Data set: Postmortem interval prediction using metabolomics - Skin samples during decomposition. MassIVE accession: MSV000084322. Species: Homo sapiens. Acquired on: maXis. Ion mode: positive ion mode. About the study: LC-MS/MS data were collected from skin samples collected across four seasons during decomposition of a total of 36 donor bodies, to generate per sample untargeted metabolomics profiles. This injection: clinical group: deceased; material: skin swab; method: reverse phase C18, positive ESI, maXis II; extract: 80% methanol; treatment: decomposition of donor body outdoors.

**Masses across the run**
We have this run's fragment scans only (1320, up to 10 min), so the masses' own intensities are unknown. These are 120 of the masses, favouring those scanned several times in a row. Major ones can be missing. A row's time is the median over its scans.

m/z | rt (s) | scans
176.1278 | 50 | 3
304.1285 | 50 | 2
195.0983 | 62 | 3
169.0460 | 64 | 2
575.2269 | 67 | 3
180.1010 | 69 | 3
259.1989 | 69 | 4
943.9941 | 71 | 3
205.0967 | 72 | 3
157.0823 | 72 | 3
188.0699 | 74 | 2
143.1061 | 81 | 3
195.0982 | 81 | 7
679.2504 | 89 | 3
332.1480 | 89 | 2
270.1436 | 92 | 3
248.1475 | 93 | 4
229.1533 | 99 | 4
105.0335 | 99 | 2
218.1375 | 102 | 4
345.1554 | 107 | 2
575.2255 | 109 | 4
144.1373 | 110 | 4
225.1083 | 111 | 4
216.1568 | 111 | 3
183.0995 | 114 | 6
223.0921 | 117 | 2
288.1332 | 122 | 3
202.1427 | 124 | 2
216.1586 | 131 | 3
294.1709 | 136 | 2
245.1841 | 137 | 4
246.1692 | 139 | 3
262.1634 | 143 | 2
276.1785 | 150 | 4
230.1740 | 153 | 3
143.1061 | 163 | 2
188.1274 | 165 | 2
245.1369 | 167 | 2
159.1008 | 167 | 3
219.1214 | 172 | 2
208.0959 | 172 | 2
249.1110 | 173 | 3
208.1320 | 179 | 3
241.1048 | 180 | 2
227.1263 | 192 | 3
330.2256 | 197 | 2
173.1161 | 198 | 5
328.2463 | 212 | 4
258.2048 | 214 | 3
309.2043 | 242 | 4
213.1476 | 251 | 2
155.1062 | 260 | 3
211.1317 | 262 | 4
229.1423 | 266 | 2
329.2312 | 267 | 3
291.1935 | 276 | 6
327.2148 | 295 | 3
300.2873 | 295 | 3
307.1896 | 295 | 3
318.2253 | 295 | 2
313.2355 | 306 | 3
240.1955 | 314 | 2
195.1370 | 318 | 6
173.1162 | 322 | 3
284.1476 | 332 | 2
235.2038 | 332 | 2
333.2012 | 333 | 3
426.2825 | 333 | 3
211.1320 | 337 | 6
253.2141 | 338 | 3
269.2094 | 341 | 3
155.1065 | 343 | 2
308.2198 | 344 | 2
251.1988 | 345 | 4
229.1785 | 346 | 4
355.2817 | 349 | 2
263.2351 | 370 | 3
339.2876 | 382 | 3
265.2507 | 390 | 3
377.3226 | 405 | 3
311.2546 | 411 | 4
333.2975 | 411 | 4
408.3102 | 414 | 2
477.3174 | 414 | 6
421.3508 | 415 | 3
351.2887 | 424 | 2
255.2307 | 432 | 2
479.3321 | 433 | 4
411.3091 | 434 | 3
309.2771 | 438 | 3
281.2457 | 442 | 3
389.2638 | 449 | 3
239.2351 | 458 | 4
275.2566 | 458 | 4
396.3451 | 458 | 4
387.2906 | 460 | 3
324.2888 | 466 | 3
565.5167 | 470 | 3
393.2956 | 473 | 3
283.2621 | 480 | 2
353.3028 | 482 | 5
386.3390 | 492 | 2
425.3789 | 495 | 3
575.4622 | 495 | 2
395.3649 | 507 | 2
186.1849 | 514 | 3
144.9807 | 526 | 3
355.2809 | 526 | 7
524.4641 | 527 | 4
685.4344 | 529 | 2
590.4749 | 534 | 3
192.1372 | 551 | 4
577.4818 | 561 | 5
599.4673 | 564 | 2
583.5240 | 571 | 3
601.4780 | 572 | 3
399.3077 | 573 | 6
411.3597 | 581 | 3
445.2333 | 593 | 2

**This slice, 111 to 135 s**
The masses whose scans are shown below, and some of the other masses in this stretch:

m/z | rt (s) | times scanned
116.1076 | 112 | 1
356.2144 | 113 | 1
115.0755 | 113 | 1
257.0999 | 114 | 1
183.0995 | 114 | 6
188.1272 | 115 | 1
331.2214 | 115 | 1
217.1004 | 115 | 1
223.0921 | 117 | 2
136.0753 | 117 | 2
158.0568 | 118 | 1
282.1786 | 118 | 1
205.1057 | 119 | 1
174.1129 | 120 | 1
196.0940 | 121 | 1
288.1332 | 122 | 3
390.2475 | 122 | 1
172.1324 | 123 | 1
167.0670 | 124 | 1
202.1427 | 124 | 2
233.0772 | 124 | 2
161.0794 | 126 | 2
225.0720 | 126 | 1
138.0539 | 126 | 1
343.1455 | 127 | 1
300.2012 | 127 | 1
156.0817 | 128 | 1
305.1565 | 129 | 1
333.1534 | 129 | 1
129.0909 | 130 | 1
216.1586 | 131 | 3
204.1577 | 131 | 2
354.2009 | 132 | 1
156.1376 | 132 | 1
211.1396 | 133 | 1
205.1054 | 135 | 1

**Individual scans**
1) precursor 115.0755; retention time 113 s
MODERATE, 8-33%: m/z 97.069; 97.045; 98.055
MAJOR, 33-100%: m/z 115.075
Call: Best ion formula, uncertain: C6H11O2+.

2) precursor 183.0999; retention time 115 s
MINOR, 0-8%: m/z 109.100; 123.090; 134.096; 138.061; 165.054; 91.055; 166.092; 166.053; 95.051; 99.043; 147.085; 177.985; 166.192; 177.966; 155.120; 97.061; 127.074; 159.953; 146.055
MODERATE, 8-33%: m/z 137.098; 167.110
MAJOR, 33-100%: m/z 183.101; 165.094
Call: Best ion formula, uncertain: C10H15O3+.

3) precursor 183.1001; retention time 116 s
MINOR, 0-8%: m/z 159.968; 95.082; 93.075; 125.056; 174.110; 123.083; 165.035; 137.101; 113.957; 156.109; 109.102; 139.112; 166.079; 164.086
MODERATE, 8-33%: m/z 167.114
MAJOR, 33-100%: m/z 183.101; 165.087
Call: Best ion formula, uncertain: C10H15O3+.

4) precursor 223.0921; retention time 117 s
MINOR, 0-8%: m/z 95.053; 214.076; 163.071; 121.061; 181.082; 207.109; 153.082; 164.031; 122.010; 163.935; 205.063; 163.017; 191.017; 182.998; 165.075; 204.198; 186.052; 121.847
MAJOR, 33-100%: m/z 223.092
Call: Best ion formula, uncertain: C10H16NaO4+. A better scan would help confirm this.

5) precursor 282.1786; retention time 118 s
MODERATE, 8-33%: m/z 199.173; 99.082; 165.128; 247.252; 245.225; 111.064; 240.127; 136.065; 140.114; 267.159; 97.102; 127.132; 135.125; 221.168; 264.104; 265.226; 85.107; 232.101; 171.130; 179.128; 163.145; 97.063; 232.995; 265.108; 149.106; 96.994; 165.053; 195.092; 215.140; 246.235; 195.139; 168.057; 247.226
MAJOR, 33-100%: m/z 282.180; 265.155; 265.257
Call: Mass differences fit NH3 to 265.155. By mass alone: 97.102 C7H13+. Formula: undetermined. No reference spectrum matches.

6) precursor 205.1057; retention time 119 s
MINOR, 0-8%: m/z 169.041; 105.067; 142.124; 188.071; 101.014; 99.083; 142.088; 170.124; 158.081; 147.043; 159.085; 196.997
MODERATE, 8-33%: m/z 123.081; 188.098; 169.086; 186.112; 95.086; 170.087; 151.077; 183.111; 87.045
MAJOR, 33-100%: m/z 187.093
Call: Mass differences fit 2 H2O to 169.086. By mass alone: 87.045 C4H7O2+. Formula: undetermined. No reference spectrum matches.

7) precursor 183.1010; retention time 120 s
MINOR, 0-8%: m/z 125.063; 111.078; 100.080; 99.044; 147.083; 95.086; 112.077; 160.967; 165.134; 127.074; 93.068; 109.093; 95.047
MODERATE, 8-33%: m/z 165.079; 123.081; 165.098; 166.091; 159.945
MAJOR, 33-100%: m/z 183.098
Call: Mass differences fit C2H4O2 to 123.081. By mass alone: 95.086 C7H11+. Formula: undetermined. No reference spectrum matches.

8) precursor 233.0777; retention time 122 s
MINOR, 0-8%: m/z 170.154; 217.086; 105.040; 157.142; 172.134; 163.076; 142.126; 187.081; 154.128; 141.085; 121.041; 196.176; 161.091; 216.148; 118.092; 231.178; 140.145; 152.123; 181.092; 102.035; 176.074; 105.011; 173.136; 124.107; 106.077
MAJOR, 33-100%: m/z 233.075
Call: By mass alone: 161.091 C6H13N2O3+. Formula: undetermined. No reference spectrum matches.

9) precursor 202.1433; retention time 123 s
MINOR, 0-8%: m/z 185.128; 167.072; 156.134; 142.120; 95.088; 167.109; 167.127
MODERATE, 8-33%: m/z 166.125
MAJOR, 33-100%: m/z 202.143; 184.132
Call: Ion C10H20NO3+, likely [M+H]+ of C10H19NO3; structure open. Confidence 0.78.
Annotated peaks: m/z 202.143 precursor; m/z 184.132 C10H18NO2+ (H2O lost)

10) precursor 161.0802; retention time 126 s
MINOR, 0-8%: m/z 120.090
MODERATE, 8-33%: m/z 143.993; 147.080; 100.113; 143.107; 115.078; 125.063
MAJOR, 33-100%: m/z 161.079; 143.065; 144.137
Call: Best ion formula, uncertain: C7H13O4+. Much of the strong signal is not assigned to this ion.

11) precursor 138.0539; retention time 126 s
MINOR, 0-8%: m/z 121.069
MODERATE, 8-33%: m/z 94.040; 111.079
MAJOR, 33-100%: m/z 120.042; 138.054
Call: Best ion formula, uncertain: C7H8NO2+. A better scan would help confirm this.

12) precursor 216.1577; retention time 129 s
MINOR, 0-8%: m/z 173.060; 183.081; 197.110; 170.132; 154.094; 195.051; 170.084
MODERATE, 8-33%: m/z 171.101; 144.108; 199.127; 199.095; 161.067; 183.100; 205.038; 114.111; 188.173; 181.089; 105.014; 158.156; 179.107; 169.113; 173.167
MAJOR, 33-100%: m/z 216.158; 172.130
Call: Ion formula C11H22NO3+; adduct and structure open. A better scan would help confirm this.

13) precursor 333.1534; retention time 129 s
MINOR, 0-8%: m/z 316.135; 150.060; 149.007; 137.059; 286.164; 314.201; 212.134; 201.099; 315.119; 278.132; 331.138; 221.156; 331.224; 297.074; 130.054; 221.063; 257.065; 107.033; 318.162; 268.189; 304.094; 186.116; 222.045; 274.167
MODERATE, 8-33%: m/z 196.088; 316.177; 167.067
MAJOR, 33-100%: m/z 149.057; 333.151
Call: Best ion formula, uncertain: C18H22NO5+. What was isolated is the M+1 isotope of that ion.

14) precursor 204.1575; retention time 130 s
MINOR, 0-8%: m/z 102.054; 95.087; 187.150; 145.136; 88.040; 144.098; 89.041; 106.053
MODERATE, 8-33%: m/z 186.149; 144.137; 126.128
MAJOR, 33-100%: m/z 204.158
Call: Ion C10H22NO3+, likely [M+H]+ of C10H21NO3; structure open. Confidence 0.98. Likely class: Carboxylic acids and derivatives.
Annotated peaks: m/z 204.158 precursor; m/z 186.149 C10H20NO2+ (H2O lost); m/z 144.137 C8H18NO+ (C2H4O2 lost); m/z 126.128 C8H16N+ (C2H6O3 lost); m/z 102.054 C4H8NO2+; m/z 95.087 C7H11+; m/z 88.040 C3H6NO2+

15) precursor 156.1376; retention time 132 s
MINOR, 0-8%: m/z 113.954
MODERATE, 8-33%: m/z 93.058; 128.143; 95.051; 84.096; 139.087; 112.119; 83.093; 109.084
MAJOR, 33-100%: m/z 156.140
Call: Best ion formula, uncertain: C9H18NO+. A better scan would help confirm this.

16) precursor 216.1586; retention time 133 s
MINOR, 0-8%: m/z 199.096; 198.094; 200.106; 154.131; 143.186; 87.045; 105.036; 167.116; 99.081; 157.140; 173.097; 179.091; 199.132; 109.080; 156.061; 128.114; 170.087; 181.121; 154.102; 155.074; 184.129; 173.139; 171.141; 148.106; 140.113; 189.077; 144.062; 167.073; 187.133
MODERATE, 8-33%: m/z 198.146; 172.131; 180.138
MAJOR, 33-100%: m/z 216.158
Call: Best ion formula, uncertain: C11H22NO3+.

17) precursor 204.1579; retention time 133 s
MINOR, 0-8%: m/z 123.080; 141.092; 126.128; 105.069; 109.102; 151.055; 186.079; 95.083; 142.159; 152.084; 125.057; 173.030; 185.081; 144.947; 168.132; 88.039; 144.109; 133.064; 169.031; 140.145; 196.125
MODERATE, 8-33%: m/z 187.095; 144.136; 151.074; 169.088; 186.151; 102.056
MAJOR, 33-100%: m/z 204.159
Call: Best ion formula, uncertain: C10H22NO3+.

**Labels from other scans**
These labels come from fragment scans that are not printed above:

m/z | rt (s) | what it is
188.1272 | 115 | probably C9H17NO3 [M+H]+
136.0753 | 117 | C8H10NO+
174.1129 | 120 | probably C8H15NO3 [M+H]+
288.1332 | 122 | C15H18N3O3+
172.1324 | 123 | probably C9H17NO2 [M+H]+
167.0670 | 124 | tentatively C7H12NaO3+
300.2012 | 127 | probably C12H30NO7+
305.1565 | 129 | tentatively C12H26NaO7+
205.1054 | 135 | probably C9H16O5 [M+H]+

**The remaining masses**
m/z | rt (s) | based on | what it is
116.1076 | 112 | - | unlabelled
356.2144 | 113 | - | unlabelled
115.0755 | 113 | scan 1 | tentatively C6H11O2+
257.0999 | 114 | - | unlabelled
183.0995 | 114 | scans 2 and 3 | tentatively C10H15O3+
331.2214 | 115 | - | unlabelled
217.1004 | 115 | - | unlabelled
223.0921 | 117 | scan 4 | tentatively C10H16NaO4+
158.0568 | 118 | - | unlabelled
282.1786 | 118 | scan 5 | unlabelled
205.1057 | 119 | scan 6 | unlabelled
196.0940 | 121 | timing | probably [M+Na]+ of the molecule that gives 174.1129 (C8H15NO3)
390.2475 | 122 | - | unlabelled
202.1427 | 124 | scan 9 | probably C10H19NO3 [M+H]+
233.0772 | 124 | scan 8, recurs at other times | unlabelled (perhaps background, or a peak's tail)
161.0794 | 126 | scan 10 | tentatively C7H13O4+ (the spectrum may be mixed)
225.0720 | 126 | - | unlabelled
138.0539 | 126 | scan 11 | tentatively C7H8NO2+
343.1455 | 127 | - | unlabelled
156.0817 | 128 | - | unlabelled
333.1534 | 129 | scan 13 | perhaps an isotope peak of C18H22NO5+
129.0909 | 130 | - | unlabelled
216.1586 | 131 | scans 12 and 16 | probably C11H22NO3+
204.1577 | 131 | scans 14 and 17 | probably C10H21NO3 [M+H]+
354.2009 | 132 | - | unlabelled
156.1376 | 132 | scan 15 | tentatively C9H18NO+
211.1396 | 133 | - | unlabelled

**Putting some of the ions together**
- At 120 s, 2 masses probably come from one molecule, C8H15NO3: 174.1129 [M+H]+ and 196.0940 [M+Na]+.